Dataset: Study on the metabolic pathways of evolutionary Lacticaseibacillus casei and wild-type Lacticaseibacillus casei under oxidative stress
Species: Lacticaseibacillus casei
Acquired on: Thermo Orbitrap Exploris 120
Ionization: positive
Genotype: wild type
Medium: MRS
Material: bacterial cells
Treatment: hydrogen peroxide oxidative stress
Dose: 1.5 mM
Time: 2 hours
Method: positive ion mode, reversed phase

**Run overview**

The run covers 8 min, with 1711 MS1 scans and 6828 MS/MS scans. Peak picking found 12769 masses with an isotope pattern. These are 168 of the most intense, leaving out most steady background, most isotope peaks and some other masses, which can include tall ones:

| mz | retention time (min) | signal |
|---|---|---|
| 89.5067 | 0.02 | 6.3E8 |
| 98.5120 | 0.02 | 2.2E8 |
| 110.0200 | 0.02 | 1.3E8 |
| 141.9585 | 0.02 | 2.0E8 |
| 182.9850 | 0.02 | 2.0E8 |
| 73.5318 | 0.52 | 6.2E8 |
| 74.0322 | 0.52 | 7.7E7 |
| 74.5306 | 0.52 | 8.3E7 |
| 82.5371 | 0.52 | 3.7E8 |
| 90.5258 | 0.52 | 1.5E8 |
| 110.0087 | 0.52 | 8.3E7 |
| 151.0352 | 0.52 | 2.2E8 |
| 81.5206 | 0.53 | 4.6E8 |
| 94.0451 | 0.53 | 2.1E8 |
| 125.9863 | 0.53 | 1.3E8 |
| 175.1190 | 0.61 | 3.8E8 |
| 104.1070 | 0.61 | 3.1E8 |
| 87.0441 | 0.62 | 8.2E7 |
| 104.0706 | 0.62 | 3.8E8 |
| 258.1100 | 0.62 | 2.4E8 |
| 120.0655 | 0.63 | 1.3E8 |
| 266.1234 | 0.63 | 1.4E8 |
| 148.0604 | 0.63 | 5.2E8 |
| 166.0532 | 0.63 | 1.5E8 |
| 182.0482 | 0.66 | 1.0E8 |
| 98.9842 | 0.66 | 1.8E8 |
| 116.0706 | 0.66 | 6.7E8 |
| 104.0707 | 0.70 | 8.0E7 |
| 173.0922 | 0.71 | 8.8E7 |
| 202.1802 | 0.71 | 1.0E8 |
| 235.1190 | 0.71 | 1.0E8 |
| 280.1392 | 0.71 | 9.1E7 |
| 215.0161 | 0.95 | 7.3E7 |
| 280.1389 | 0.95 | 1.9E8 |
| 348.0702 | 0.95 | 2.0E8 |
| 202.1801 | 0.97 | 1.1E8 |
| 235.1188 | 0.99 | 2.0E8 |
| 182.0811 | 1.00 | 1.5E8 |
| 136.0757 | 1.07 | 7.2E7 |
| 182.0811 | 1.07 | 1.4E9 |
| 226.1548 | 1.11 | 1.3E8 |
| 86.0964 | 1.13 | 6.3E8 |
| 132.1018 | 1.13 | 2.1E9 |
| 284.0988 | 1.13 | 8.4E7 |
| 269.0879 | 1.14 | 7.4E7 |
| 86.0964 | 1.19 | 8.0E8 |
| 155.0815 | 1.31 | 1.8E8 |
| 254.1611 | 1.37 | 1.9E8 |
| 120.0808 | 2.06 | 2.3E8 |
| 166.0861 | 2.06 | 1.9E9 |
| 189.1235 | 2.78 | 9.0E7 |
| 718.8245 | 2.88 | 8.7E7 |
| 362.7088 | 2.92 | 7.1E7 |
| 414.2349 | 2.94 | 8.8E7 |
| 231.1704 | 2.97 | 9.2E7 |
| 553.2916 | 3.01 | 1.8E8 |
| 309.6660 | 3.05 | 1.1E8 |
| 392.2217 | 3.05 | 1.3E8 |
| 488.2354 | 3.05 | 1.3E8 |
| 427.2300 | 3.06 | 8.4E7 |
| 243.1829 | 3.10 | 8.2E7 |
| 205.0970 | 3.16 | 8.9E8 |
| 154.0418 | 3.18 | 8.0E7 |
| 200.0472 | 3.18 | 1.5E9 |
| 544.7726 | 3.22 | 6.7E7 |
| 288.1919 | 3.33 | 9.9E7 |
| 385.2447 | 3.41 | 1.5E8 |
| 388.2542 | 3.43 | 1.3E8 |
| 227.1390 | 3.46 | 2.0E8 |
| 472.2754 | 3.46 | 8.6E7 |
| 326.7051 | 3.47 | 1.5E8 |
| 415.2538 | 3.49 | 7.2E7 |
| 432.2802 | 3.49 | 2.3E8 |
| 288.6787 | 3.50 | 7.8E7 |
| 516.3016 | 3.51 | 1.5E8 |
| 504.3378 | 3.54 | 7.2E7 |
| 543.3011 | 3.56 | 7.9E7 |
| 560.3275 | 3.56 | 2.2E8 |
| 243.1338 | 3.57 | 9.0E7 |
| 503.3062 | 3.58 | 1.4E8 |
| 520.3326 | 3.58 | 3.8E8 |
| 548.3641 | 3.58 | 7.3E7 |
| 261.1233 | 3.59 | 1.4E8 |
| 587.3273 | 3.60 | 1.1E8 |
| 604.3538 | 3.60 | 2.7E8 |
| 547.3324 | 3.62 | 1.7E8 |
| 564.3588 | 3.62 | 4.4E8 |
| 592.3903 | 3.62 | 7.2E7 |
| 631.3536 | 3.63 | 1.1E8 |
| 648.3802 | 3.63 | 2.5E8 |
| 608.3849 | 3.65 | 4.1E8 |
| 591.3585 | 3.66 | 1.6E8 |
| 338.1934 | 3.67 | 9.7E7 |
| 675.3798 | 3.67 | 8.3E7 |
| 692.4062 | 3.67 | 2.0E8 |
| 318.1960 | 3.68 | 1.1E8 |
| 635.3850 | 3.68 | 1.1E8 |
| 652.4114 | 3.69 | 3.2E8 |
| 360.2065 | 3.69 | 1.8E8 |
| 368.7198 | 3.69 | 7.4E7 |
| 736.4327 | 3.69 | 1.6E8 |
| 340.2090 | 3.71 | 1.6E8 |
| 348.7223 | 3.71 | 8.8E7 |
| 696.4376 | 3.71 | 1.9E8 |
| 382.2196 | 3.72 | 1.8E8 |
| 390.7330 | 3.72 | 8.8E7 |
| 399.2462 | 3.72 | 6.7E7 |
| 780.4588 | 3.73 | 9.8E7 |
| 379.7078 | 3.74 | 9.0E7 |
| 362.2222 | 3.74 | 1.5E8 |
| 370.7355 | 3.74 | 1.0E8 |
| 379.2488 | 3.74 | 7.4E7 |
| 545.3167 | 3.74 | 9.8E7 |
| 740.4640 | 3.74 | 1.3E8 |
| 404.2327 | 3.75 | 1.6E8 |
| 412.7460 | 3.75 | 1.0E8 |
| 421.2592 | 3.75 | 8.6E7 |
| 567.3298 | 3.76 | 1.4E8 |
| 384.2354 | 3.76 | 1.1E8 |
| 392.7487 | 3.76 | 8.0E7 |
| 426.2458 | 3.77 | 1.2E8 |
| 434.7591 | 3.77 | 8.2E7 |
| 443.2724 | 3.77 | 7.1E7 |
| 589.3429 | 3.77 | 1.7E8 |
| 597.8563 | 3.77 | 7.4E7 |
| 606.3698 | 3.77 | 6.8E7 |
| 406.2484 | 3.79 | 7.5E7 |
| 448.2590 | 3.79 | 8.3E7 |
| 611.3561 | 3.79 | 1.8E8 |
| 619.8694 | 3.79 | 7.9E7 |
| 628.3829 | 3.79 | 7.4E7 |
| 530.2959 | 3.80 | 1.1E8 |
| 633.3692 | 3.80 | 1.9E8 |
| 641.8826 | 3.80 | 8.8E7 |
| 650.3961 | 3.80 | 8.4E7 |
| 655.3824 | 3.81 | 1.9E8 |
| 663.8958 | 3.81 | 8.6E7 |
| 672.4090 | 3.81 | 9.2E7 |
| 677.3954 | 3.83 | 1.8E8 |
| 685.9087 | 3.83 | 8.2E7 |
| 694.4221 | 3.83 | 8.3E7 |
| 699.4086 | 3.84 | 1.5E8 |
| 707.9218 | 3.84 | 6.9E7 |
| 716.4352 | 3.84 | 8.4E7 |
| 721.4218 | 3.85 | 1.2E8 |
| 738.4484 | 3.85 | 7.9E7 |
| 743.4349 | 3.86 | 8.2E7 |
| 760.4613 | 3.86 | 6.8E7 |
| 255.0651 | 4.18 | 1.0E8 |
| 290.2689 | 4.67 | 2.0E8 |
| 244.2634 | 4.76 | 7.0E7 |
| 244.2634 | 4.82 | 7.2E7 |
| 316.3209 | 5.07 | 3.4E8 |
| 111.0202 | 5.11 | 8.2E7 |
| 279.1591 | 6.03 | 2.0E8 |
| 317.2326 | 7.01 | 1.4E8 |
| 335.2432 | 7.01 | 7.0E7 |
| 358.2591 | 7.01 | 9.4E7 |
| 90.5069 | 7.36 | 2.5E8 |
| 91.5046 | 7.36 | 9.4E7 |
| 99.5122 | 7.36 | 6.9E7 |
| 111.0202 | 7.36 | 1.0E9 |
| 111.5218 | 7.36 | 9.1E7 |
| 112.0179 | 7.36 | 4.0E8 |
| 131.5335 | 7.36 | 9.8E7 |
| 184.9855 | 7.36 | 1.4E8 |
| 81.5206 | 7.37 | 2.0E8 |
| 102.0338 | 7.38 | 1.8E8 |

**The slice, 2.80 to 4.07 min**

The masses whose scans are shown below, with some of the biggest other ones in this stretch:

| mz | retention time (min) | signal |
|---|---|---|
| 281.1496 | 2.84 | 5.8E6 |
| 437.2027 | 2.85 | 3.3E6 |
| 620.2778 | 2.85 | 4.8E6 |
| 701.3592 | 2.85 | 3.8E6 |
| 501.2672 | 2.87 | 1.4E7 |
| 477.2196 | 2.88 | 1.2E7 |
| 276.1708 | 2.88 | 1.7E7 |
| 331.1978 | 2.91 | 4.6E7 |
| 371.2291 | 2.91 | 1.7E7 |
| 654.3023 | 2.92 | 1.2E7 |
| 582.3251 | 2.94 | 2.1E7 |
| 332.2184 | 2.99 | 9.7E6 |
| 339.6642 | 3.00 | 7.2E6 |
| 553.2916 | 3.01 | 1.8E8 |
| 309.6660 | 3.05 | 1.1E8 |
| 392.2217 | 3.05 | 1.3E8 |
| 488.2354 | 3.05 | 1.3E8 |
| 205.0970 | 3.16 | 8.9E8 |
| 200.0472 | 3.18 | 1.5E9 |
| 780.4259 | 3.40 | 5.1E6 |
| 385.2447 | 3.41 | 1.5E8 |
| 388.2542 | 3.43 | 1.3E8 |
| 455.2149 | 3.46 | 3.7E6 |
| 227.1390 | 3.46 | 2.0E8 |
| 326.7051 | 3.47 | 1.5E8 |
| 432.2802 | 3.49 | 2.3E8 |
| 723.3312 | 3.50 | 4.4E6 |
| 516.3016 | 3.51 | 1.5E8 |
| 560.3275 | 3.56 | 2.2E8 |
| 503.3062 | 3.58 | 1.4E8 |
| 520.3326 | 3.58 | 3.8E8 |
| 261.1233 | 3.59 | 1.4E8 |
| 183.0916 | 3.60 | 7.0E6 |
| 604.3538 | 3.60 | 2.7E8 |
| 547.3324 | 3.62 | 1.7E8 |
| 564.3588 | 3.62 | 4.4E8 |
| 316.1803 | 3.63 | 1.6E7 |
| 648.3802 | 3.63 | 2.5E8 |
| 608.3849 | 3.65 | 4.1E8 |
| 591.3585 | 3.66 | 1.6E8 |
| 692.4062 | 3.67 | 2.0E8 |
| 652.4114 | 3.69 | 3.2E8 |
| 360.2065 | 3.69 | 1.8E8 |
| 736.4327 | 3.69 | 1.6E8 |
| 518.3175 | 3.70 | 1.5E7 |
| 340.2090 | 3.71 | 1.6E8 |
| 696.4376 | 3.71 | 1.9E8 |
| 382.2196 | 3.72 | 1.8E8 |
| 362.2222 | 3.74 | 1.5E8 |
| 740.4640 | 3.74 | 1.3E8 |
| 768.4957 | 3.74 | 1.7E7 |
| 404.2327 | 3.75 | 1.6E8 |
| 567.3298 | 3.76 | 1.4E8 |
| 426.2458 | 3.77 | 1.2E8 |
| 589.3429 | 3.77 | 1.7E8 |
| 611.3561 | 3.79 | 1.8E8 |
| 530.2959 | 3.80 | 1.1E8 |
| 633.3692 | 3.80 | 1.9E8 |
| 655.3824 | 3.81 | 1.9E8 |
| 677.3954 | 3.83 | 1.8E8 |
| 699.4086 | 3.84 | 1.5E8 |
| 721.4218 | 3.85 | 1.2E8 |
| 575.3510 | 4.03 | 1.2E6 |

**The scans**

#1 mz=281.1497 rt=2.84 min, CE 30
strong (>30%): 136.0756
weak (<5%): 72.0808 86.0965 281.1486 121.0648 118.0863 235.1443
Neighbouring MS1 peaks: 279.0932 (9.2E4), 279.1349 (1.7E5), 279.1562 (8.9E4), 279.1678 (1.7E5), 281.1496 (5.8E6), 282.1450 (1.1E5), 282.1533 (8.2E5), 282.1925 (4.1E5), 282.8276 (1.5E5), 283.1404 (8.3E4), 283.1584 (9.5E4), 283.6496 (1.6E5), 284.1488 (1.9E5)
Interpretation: Tyrosyl-Valine, C14H20N2O4, [M+H]+, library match (level 2). SMILES C(c1ccc(O)cc1)C(N)C(=O)NC(C(=O)O)C(C)C. Compound class: Organic acids and derivatives / Carboxylic acids and derivatives.
Fragment ions:
  m/z 281.1486 C14H21N2O4+ (precursor)
  m/z 235.1443 C13H19N2O2+ (loss of CH2O2)
  m/z 136.0756 C8H10NO+ tyrosine immonium
  m/z 121.0648 C8H9O+
  m/z 118.0863 C5H12NO2+ (piece *NC(C(=O)O)C(C)C)
  m/z 86.0965 C5H12N+
  m/z 72.0808 C4H10N+ valine immonium

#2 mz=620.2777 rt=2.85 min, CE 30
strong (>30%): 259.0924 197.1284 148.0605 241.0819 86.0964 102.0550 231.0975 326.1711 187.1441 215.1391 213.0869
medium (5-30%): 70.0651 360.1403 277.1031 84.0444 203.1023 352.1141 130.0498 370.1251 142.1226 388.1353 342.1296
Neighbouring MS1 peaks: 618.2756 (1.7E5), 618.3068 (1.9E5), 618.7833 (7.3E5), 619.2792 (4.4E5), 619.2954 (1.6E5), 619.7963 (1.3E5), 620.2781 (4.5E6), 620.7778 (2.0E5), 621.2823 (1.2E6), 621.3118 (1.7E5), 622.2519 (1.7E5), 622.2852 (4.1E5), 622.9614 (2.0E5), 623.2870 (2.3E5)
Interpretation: C25H42N5O13+; most likely C25H41N5O13 as [M+H]+. No structure assigned. Estimated probability 0.97. Class: Polypeptides.
Structure candidates for C25H41N5O13 [M+H]+, most likely first:
  CC(C)CC(N)C(=O)NC(C(=O)NC(CCC(=O)O)C(=O)NC(CCC(=O)O)C(=O)NC(CCC(=O)O)C(=O)O)C(C)O (in silico): 0.09
  CCC(C)C(N)C(=O)NC(C(=O)NC(CCC(=O)O)C(=O)NC(CCC(=O)O)C(=O)NC(CCC(=O)O)C(=O)O)C(C)O (in silico): 0.04
  not listed: 0.87
Fragment ions:
  m/z 388.1353 C15H22N3O9+
  m/z 370.1251 C15H20N3O8+
  m/z 360.1403 C14H22N3O8+
  m/z 352.1141 C15H18N3O7+
  m/z 342.1296 C14H20N3O7+
  m/z 326.1711 C15H24N3O5+
  m/z 277.1031 C10H17N2O7+
  m/z 259.0924 C10H15N2O6+
  m/z 241.0819 C10H13N2O5+
  m/z 231.0975 C9H15N2O5+
  m/z 215.1391 C10H19N2O3+
  m/z 213.0869 C9H13N2O4+
  m/z 203.1023 C8H15N2O4+
  m/z 197.1284 C10H17N2O2+
  m/z 187.1441 C9H19N2O2+
  m/z 148.0605 C5H10NO4+
  m/z 142.1226 C8H16NO+
  m/z 130.0498 C5H8NO3+
  m/z 102.0550 C4H8NO2+
  m/z 86.0964 C5H12N+
  m/z 84.0444 C4H6NO+
  m/z 70.0651 C4H8N+

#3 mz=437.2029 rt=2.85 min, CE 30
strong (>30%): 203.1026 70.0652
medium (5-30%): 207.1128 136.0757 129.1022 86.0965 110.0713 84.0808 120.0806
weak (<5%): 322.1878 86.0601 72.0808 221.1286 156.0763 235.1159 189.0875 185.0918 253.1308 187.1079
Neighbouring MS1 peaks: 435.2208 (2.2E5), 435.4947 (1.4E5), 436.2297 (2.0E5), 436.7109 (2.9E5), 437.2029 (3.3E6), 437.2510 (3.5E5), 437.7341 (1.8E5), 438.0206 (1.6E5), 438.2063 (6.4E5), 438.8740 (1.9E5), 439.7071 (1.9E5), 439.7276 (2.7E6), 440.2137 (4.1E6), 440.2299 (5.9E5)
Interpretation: C20H29N4O7+; most likely C20H28N4O7 as [M+H]+. No structure assigned. Estimated probability 0.96. Class: Polypeptides.
Structure candidates for C20H28N4O7 [M+H]+, most likely first:
  CC(NC(=O)C(N)Cc1ccc(O)cc1)C(=O)N1CCCC1C(=O)NC(CO)C(=O)O (in silico): 0.10
  CC(N)C(=O)NC(Cc1ccc(O)cc1)C(=O)N1CCCC1C(=O)NC(CO)C(=O)O (in silico): 0.06
  not listed: 0.84
Fragment ions:
  m/z 207.1128 C11H15N2O2+
  m/z 203.1026 C8H15N2O4+
  m/z 136.0757 C8H10NO+
  m/z 129.1022 C6H13N2O+
  m/z 120.0806 C8H10N+
  m/z 110.0713 C5H8N3+
  m/z 86.0965 C5H12N+
  m/z 86.0601 C4H8NO+
  m/z 84.0808 C5H10N+
  m/z 72.0808 C4H10N+
  m/z 70.0652 C4H8N+

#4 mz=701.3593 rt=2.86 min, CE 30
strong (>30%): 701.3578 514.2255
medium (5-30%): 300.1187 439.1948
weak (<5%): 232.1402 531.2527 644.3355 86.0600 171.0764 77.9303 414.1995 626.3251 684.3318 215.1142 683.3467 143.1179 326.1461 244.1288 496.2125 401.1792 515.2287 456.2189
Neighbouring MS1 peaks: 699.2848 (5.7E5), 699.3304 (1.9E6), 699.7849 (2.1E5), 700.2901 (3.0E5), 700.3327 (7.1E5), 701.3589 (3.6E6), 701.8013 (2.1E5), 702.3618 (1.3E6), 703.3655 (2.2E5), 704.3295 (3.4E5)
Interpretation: Best formula C34H46F2N8O6 as [M+H]+; not identified further.
Fragment ions:
  m/z 701.3578 C34H47F2N8O6+ (precursor)
  m/z 684.3318 C34H44F2N7O6+ (loss of NH3)
  m/z 683.3467 C34H45F2N8O5+ (loss of H2O)
  m/z 644.3355 C32H44F2N7O5+ (loss of C2H3NO)
  m/z 626.3251 C32H42F2N7O4+ (loss of C2H5NO2)
  m/z 514.2255 C26H30F2N5O4+
  m/z 439.1948 C24H25F2N4O2+
  m/z 414.1995 C23H26F2N3O2+
  m/z 401.1792 C21H23F2N4O2+
  m/z 244.1288 C10H18N3O4+
  m/z 232.1402 C8H18N5O3+
  m/z 171.0764 C7H11N2O3+
  m/z 143.1179 C7H15N2O+
  m/z 86.0600 C4H8NO+

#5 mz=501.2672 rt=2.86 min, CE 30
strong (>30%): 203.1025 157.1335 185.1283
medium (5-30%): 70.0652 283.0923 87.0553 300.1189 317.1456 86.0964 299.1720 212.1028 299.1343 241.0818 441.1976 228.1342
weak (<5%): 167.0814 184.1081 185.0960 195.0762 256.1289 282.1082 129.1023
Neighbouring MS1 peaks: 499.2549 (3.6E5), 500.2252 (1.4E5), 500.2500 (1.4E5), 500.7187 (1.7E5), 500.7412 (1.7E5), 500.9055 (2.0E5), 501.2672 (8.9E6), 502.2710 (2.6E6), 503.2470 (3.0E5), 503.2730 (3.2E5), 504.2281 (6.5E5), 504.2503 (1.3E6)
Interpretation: C21H37N6O8+; most likely C21H36N6O8 as [M+H]+. No structure assigned. Estimated probability 0.98. Class: Polypeptides.
Fragment ions:
  m/z 441.1976 C19H29N4O8+ (loss of C2H8N2)
  m/z 317.1456 C12H21N4O6+
  m/z 300.1189 C12H18N3O6+
  m/z 299.1720 C13H23N4O4+
  m/z 299.1343 C12H19N4O5+
  m/z 283.0923 C12H15N2O6+
  m/z 256.1289 C11H18N3O4+
  m/z 241.0818 C10H13N2O5+
  m/z 228.1342 C10H18N3O3+
  m/z 212.1028 C9H14N3O3+
  m/z 203.1025 C8H15N2O4+
  m/z 195.0762 C9H11N2O3+
  m/z 185.1283 C9H17N2O2+
  m/z 185.0960 C13H13O+
  m/z 184.1081 C8H14N3O2+
  m/z 167.0814 C8H11N2O2+
  m/z 157.1335 C8H17N2O+
  m/z 87.0553 C3H7N2O+
  m/z 86.0964 C5H12N+
  m/z 70.0652 C4H8N+

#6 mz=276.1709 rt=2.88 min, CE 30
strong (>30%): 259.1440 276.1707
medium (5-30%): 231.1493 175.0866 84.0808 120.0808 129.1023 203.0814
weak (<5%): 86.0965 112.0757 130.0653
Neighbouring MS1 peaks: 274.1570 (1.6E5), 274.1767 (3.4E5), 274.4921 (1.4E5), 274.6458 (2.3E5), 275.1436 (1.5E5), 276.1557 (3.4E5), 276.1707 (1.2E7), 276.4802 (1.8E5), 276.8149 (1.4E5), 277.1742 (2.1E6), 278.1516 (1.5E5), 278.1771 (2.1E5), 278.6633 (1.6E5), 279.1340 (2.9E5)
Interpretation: C15H22N3O2+; most likely C15H21N3O2 as [M+H]+. No structure assigned. Estimated probability 0.71. Class: Carboxylic acids and derivatives.
Structure candidates for C15H21N3O2 [M+H]+, most likely first:
  3-(4-aminobutyl)-6-benzylpiperazine-2,5-dione, NCCCCC1NC(=O)C(Cc2ccccc2)NC1=O: 0.39
  not listed: 0.61
Fragment ions:
  m/z 276.1707 C15H22N3O2+ (precursor)
  m/z 259.1440 C15H19N2O2+ (loss of NH3)
  m/z 231.1493 C14H19N2O+ (loss of CH3NO)
  m/z 203.0814 C11H11N2O2+ (loss of C4H11N)
  m/z 175.0866 C10H11N2O+
  m/z 129.1023 C6H13N2O+
  m/z 120.0808 C8H10N+
  m/z 84.0808 C5H10N+

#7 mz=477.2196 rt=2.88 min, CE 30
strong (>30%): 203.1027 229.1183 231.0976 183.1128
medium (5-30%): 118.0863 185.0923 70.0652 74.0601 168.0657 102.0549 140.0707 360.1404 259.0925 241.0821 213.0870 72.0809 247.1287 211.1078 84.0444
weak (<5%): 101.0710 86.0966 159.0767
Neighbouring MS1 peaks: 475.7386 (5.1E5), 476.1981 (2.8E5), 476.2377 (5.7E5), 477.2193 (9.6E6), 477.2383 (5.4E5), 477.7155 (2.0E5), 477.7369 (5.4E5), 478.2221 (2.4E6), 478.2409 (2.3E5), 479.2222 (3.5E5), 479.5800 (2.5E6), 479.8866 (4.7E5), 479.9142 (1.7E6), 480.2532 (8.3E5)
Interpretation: C19H33N4O10+; most likely C19H32N4O10 as [M+H]+. No structure assigned. Estimated probability 1.00. Class: Polypeptides.
Structure candidates for C19H32N4O10 [M+H]+, most likely first:
  CC(C)C(NC(=O)C(CCC(=O)O)NC(=O)C(CCC(=O)O)NC(=O)C(N)C(C)O)C(=O)O (in silico): 0.16
  not listed: 0.84
Fragment ions:
  m/z 360.1404 C14H22N3O8+
  m/z 259.0925 C10H15N2O6+
  m/z 247.1287 C10H19N2O5+
  m/z 241.0821 C10H13N2O5+
  m/z 231.0976 C9H15N2O5+
  m/z 229.1183 C10H17N2O4+
  m/z 213.0870 C9H13N2O4+
  m/z 211.1078 C10H15N2O3+
  m/z 203.1027 C8H15N2O4+
  m/z 185.0923 C8H13N2O3+
  m/z 183.1128 C9H15N2O2+
  m/z 168.0657 C8H10NO3+
  m/z 140.0707 C7H10NO2+
  m/z 118.0863 C5H12NO2+
  m/z 102.0549 C4H8NO2+
  m/z 101.0710 C4H9N2O+
  m/z 86.0966 C5H12N+
  m/z 84.0444 C4H6NO+
  m/z 74.0601 C3H8NO+
  m/z 72.0809 C4H10N+
  m/z 70.0652 C4H8N+

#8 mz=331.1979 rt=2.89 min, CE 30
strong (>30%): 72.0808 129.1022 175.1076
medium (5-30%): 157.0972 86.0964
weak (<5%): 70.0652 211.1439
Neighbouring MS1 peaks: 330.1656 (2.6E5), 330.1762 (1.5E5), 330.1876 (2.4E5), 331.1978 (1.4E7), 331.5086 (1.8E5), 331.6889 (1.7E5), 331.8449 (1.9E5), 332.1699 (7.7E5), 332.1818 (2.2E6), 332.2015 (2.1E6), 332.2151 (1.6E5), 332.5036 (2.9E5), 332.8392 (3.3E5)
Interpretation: C14H27N4O5+; most likely C14H26N4O5 as [M+H]+. No structure assigned. Estimated probability 0.98.
Fragment ions:
  m/z 175.1076 C7H15N2O3+
  m/z 157.0972 C7H13N2O2+
  m/z 129.1022 C6H13N2O+
  m/z 86.0964 C5H12N+
  m/z 72.0808 C4H10N+

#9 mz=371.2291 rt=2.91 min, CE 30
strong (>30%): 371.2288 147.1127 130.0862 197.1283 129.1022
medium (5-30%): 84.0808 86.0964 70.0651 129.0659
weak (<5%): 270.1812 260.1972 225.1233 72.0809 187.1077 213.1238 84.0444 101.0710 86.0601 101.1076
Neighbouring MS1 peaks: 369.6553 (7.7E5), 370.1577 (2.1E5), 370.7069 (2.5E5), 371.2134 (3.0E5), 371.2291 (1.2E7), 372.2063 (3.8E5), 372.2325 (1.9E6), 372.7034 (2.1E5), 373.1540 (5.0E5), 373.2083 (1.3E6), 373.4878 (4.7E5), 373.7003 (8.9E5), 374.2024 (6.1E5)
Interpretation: Level 3: related to the [M+H]+ ion of glutaminylleucyllysine, CC(C)CC(NC(=O)C(N)CCC(N)=O)C(=O)NC(CCCCN)C(=O)O, with -H3N (-17.0265 Da). That gives C17H31N4O5+. The formula is firmer than the structure.
Fragment ions:
  m/z 371.2288 C17H31N4O5+ (precursor)
  m/z 260.1972 C12H26N3O3+
  m/z 225.1233 C11H17N2O3+
  m/z 197.1283 C10H17N2O2+
  m/z 187.1077 C8H15N2O3+
  m/z 147.1127 C6H15N2O2+
  m/z 130.0862 C6H12NO2+
  m/z 129.1022 C6H13N2O+
  m/z 129.0659 C5H9N2O2+
  m/z 101.1076 C5H13N2+
  m/z 101.0710 C4H9N2O+
  m/z 86.0964 C5H12N+
  m/z 86.0601 C4H8NO+
  m/z 84.0808 C5H10N+
  m/z 84.0444 C4H6NO+
  m/z 72.0809 C4H10N+
  m/z 70.0651 C4H8N+

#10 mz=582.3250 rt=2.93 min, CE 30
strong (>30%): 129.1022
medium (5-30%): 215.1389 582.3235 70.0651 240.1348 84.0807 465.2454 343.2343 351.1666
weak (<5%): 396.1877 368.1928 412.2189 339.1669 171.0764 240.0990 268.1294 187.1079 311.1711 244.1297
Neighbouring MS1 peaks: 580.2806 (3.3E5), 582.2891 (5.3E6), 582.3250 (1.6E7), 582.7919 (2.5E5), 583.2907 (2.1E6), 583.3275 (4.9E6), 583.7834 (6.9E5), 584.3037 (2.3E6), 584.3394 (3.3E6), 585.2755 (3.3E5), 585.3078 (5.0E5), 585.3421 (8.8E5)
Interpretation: C26H44N7O8+; most likely C26H43N7O8 as [M+H]+. No structure assigned. Estimated probability 0.90.
Structure candidates for C26H43N7O8 [M+H]+, most likely first:
  CC(C)C(NC(=O)C1CCCN1C(=O)C(CCCCN)NC(=O)C(CCC(N)=O)NC(=O)C1CCC(=O)N1)C(=O)O (in silico): 0.21
  not listed: 0.79
Fragment ions:
  m/z 582.3235 C26H44N7O8+ (precursor)
  m/z 465.2454 C21H33N6O6+
  m/z 396.1877 C17H26N5O6+
  m/z 351.1666 C16H23N4O5+
  m/z 343.2343 C16H31N4O4+
  m/z 240.1348 C11H18N3O3+
  m/z 215.1389 C10H19N2O3+
  m/z 129.1022 C6H13N2O+
  m/z 84.0807 C5H10N+
  m/z 70.0651 C4H8N+

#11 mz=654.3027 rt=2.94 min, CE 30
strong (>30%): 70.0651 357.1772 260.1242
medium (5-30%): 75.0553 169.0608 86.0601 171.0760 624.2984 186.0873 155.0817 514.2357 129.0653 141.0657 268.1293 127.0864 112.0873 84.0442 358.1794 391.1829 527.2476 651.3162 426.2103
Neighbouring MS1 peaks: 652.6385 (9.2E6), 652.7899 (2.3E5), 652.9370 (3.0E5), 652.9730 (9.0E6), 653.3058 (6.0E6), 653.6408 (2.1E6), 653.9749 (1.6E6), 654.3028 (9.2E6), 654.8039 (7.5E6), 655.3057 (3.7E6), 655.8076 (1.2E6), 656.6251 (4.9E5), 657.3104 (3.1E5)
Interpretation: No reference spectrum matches. Ranked ion formulas (unconfirmed): C34H44N3O10+ 0.16. Low-mass fragments fit 171.0760 C7H11N2O3+, 169.0608 C7H9N2O3+, 155.0817 C7H11N2O2+, 141.0657 C6H9N2O2+, 127.0864 C6H11N2O+, 112.0873 C5H10N3+, 86.0601 C4H8NO+, 84.0442 C4H6NO+, 75.0553 C2H7N2O+, 70.0651 C4H8N+. The spectrum may be mixed.

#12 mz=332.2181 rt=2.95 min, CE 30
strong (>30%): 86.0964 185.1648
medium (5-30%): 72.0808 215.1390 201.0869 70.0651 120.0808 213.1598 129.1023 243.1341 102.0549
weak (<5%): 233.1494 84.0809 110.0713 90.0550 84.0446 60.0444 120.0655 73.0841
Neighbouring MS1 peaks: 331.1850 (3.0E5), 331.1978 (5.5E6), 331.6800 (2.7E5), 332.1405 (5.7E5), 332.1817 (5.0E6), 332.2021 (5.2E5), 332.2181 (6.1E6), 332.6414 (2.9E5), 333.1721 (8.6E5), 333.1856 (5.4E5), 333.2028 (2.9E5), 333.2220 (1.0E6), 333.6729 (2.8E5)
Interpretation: C15H30N3O5+; most likely C15H29N3O5 as [M+H]+. No structure assigned. Estimated probability 0.96.
Structure candidates for C15H29N3O5 [M+H]+, most likely first:
  Leu-Val-Thr, CC(C)CC(N)C(=O)NC(C(=O)NC(C(=O)O)C(C)O)C(C)C: 0.09
  Val-Leu-Thr, CC(C)CC(NC(=O)C(N)C(C)C)C(=O)NC(C(=O)O)C(C)O: 0.05
  Ile-Val-Thr, CCC(C)C(N)C(=O)NC(C(=O)NC(C(=O)O)C(C)O)C(C)C: 0.04
  not listed: 0.82
Fragment ions:
  m/z 243.1341 C11H19N2O4+ (loss of C4H11NO)
  m/z 233.1494 C10H21N2O4+ (loss of C5H9NO)
  m/z 215.1390 C10H19N2O3+
  m/z 213.1598 C11H21N2O2+
  m/z 201.0869 C8H13N2O4+
  m/z 185.1648 C10H21N2O+
  m/z 129.1023 C6H13N2O+
  m/z 120.0808 C8H10N+
  m/z 102.0549 C4H8NO2+
  m/z 86.0964 C5H12N+
  m/z 84.0809 C5H10N+
  m/z 72.0808 C4H10N+
  m/z 70.0651 C4H8N+

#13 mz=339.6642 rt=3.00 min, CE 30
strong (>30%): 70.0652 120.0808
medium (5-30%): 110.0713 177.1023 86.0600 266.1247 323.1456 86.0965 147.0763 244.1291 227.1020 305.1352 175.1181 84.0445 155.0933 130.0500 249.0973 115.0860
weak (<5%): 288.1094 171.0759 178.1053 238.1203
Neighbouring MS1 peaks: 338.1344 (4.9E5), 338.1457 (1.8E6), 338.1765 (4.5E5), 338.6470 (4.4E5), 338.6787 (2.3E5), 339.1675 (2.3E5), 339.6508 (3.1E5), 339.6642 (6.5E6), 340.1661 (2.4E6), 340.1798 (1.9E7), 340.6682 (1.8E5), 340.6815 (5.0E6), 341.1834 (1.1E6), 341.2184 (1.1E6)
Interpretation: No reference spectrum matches. No formula scored well. Low-mass fragments fit 130.0500 C5H8NO3+, 120.0808 C8H10N+, 110.0713 C5H8N3+, 86.0965 C5H12N+, 86.0600 C4H8NO+, 84.0445 C4H6NO+, 70.0652 C4H8N+. The spectrum may be mixed.

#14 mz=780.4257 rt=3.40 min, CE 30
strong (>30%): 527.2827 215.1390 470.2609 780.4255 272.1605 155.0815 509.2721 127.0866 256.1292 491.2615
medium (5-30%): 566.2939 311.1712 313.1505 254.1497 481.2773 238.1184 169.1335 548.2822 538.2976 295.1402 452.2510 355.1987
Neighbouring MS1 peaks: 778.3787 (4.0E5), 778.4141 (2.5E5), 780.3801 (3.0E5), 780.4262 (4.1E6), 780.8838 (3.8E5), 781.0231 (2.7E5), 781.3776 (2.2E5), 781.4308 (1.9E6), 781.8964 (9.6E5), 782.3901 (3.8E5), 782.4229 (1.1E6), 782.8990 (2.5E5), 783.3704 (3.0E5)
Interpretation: C35H58N9O11+; most likely C35H57N9O11 as [M+H]+. No structure assigned. Estimated probability 0.76.
Structure candidates for C35H57N9O11 [M+H]+, most likely first:
  CC(C)C(NC(=O)C1CCCN1C(=O)CNC(=O)C(NC(=O)C1CCCN1C(=O)CNC(=O)C(NC(=O)C1CCCN1C(=O)CN)C(C)C)C(C)O)C(=O)O (in silico): 0.21
  not listed: 0.79
Fragment ions:
  m/z 780.4255 C35H58N9O11+ (precursor)
  m/z 566.2939 C25H40N7O8+
  m/z 527.2827 C23H39N6O8+
  m/z 509.2721 C23H37N6O7+
  m/z 491.2615 C23H35N6O6+
  m/z 481.2773 C22H37N6O6+
  m/z 355.1987 C17H23N8O+
  m/z 313.1505 C13H21N4O5+
  m/z 311.1712 C14H23N4O4+
  m/z 295.1402 C13H19N4O4+
  m/z 272.1605 C12H22N3O4+
  m/z 256.1292 C11H18N3O4+
  m/z 254.1497 C12H20N3O3+
  m/z 238.1184 C11H16N3O3+
  m/z 215.1390 C10H19N2O3+
  m/z 169.1335 C9H17N2O+
  m/z 155.0815 C7H11N2O2+
  m/z 127.0866 C6H11N2O+

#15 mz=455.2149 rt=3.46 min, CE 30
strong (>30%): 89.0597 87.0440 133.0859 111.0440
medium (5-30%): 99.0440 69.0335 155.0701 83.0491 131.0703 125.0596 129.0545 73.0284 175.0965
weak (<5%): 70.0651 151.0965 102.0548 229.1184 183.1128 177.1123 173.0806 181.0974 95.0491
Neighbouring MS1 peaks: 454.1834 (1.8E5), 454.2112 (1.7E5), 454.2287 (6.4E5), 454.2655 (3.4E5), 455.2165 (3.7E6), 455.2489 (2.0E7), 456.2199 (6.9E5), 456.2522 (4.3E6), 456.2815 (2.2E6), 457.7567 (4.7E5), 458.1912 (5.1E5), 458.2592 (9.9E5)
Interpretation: Ion formula C20H31N4O8+; adduct and structure open. This scan alone may not settle the call. Estimated probability 0.95. The spectrum may be mixed.
Fragment ions:
  m/z 229.1184 C10H17N2O4+
  m/z 175.0965 C8H15O4+
  m/z 155.0701 C8H11O3+
  m/z 151.0965 C6H15O4+
  m/z 133.0859 C6H13O3+
  m/z 131.0703 C6H11O3+
  m/z 129.0545 C6H9O3+
  m/z 125.0596 C7H9O2+
  m/z 111.0440 C6H7O2+
  m/z 102.0548 C4H8NO2+
  m/z 99.0440 C5H7O2+
  m/z 89.0597 C4H9O2+
  m/z 87.0440 C4H7O2+
  m/z 83.0491 C5H7O+
  m/z 73.0284 C3H5O2+
  m/z 70.0651 C4H8N+
  m/z 69.0335 C4H5O+

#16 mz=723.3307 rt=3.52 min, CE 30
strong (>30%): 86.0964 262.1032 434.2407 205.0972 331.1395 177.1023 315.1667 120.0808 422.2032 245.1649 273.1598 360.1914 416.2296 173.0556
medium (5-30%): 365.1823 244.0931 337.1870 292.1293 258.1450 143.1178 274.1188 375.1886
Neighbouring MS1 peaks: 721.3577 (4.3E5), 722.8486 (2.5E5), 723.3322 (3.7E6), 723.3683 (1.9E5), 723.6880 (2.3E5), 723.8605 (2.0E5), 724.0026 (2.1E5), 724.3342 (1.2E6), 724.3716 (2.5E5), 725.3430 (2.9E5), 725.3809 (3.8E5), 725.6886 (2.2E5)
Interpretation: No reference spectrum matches. No formula scored well. Low-mass fragments fit 173.0556 C6H9N2O4+, 143.1178 C7H15N2O+, 120.0808 C8H10N+, 86.0964 C5H12N+.

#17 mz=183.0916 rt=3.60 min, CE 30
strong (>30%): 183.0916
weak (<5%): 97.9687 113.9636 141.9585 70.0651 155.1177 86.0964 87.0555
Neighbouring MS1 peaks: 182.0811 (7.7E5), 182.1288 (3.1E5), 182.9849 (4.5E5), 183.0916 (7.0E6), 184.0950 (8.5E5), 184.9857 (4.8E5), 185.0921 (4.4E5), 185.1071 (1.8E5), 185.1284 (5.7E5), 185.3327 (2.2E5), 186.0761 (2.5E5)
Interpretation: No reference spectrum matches. No formula scored well.

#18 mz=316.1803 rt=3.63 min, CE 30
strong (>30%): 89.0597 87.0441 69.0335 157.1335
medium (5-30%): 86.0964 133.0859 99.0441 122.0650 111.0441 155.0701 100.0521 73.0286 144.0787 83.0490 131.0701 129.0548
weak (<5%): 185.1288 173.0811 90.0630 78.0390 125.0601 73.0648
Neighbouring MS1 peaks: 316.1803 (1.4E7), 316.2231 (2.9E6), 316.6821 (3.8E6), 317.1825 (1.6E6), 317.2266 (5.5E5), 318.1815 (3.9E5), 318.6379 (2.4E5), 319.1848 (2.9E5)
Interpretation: Likely multiply charged ion. This ion alone may not settle the call. Estimated probability 0.90.

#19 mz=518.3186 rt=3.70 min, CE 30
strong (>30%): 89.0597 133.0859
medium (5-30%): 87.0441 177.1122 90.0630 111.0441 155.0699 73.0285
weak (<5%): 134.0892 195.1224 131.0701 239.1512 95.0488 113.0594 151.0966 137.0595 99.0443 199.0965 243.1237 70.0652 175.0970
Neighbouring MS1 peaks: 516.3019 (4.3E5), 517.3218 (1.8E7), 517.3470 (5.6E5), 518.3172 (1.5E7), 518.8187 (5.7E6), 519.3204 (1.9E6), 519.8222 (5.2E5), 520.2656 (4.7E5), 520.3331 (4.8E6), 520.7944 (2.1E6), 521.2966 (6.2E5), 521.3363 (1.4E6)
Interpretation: Likely multiply charged ion. This ion alone may not settle the call. Estimated probability 0.90.

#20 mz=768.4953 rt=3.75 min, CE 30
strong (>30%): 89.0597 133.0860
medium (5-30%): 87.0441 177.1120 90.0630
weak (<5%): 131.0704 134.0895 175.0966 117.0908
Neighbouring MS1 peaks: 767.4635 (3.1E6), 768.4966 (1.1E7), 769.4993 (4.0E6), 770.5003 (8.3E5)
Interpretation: C34H74NO17+; most likely C34H70O17 as [M+NH4]+. No structure assigned. Estimated probability 0.90. Class: Organooxygen compounds.
Structure candidates for C34H70O17 [M+NH4]+, most likely first:
  CCC(CO)(COCCOCCOCCOCCOCCOCCOCCO)COCCOCCOCCOCCOCCOCCOCCO (in silico): 0.07
  CCC(COCCOCCOCCOCCO)(COCCOCCOCCOCCOCCO)COCCOCCOCCOCCOCCO (in silico): 0.04
  not listed: 0.89
Fragment ions:
  m/z 177.1120 C8H17O4+
  m/z 133.0860 C6H13O3+
  m/z 89.0597 C4H9O2+
  m/z 87.0441 C4H7O2+

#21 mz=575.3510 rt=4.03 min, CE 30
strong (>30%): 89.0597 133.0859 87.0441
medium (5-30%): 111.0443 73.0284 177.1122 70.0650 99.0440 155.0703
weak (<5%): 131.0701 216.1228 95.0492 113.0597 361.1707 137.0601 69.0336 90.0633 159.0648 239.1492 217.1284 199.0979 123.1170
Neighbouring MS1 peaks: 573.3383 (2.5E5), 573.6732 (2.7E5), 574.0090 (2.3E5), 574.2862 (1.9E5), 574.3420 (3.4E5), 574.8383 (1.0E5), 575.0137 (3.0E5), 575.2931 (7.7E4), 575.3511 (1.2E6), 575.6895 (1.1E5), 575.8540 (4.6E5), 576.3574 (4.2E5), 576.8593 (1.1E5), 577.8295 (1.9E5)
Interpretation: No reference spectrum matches. No formula scored well. Low-mass fragments fit 155.0703 C8H11O3+, 133.0859 C6H13O3+, 111.0443 C6H7O2+, 99.0440 C5H7O2+, 89.0597 C4H9O2+, 87.0441 C4H7O2+, 73.0284 C3H5O2+, 70.0650 C4H8N+.

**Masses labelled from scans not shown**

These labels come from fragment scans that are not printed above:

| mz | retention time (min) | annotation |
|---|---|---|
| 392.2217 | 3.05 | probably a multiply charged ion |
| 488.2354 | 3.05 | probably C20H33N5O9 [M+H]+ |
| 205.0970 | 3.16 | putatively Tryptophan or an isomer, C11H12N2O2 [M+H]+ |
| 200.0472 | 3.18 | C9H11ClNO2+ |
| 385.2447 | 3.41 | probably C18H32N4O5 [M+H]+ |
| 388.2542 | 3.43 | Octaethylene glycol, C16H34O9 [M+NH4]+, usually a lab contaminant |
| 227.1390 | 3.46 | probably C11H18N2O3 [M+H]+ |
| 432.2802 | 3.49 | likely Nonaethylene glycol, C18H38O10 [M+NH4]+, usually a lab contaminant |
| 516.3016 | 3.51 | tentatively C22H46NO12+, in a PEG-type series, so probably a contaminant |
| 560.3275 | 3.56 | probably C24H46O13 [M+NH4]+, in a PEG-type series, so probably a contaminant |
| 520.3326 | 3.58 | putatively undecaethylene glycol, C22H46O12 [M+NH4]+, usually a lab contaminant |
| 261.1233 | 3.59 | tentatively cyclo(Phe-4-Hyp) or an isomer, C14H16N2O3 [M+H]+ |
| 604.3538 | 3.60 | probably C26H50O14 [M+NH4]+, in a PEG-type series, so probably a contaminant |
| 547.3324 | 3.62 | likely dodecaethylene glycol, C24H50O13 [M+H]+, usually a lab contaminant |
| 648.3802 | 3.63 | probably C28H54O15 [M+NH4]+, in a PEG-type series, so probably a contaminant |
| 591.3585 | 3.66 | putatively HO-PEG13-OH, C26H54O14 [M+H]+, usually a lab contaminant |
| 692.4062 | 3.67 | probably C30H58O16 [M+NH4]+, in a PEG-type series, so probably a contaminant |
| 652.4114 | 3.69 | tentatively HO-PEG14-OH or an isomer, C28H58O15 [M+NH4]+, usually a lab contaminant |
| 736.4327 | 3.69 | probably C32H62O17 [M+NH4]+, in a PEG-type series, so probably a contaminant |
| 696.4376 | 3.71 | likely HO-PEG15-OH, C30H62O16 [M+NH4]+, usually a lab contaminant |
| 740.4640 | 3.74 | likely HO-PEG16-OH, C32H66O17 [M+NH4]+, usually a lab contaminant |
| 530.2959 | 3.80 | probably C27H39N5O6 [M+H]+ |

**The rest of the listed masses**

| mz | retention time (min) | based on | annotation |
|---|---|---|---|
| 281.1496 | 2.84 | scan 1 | putatively Tyrosyl-Valine, C14H20N2O4 [M+H]+ |
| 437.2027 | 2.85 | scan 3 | probably C20H28N4O7 [M+H]+ |
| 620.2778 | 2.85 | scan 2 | probably C25H41N5O13 [M+H]+ |
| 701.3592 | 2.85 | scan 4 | probably C34H46F2N8O6 [M+H]+ |
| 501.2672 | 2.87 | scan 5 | probably C21H36N6O8 [M+H]+ |
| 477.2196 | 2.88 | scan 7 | probably C19H32N4O10 [M+H]+ |
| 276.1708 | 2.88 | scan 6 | probably C15H21N3O2 [M+H]+ |
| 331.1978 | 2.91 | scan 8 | probably C14H26N4O5 [M+H]+ |
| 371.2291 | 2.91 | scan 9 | C17H31N4O5+ |
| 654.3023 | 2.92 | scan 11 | unassigned |
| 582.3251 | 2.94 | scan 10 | probably C26H43N7O8 [M+H]+ |
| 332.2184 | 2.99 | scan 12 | probably C15H29N3O5 [M+H]+ |
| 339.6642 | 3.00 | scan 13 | unassigned |
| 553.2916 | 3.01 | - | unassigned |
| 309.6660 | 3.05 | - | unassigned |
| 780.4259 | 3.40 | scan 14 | probably C35H57N9O11 [M+H]+ |
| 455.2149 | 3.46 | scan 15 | probably C20H31N4O8+ (the spectrum may be mixed) |
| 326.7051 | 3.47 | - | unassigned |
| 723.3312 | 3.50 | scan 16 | unassigned |
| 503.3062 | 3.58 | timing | probably [M+H]+ of the molecule that gives 520.3326 (putatively undecaethylene glycol), usually a lab contaminant |
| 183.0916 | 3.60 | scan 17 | unassigned |
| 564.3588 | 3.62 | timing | probably [M+NH4]+ of the molecule that gives 547.3324 (likely dodecaethylene glycol), usually a lab contaminant |
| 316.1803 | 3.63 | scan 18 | probably a multiply charged ion, in a PEG-type series, so probably a contaminant |
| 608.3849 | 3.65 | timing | probably [M+NH4]+ of the molecule that gives 591.3585 (putatively HO-PEG13-OH), usually a lab contaminant |
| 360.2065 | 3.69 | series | probably an ethoxylated polymer, in a series 44.026 Da apart in neutral mass |
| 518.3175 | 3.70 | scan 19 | probably a multiply charged ion, in a PEG-type series, so probably a contaminant |
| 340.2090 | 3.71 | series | probably an ethoxylated polymer, in a series 44.026 Da apart in neutral mass |
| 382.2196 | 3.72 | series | probably an ethoxylated polymer, in a series 44.026 Da apart in neutral mass |
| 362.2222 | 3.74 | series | probably an ethoxylated polymer, in a series 44.026 Da apart in neutral mass |
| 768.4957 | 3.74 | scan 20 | probably C34H70O17 [M+NH4]+, in a PEG-type series, so probably a contaminant |
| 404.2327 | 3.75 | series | probably an ethoxylated polymer, in a series 44.026 Da apart in neutral mass |
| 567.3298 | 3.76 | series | probably an ethoxylated polymer, in a series 44.026 Da apart in neutral mass |
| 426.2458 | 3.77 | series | probably an ethoxylated polymer, in a series 44.026 Da apart in neutral mass |
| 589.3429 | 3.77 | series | probably an ethoxylated polymer, in a series 44.026 Da apart in neutral mass |
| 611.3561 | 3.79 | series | probably an ethoxylated polymer, in a series 44.026 Da apart in neutral mass |
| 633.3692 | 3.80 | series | probably an ethoxylated polymer, in a series 44.026 Da apart in neutral mass |
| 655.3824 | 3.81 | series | probably an ethoxylated polymer, in a series 44.026 Da apart in neutral mass |
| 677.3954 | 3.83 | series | probably an ethoxylated polymer, in a series 44.026 Da apart in neutral mass |
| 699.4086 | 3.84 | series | probably an ethoxylated polymer, in a series 44.026 Da apart in neutral mass |
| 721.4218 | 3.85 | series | probably an ethoxylated polymer, in a series 44.026 Da apart in neutral mass |
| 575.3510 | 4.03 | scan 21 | unassigned |

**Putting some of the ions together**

- At 3.58 min, 2 masses probably come from one molecule, putatively undecaethylene glycol (C22H46O12), usually a lab contaminant: 520.3326 [M+NH4]+ and 503.3062 [M+H]+.
- At 3.62 min, 2 masses probably come from one molecule, likely dodecaethylene glycol (C24H50O13), usually a lab contaminant: 547.3324 [M+H]+ and 564.3588 [M+NH4]+.
- At 3.66 min, 2 masses probably come from one molecule, putatively HO-PEG13-OH (C26H54O14), usually a lab contaminant: 591.3585 [M+H]+ and 608.3849 [M+NH4]+.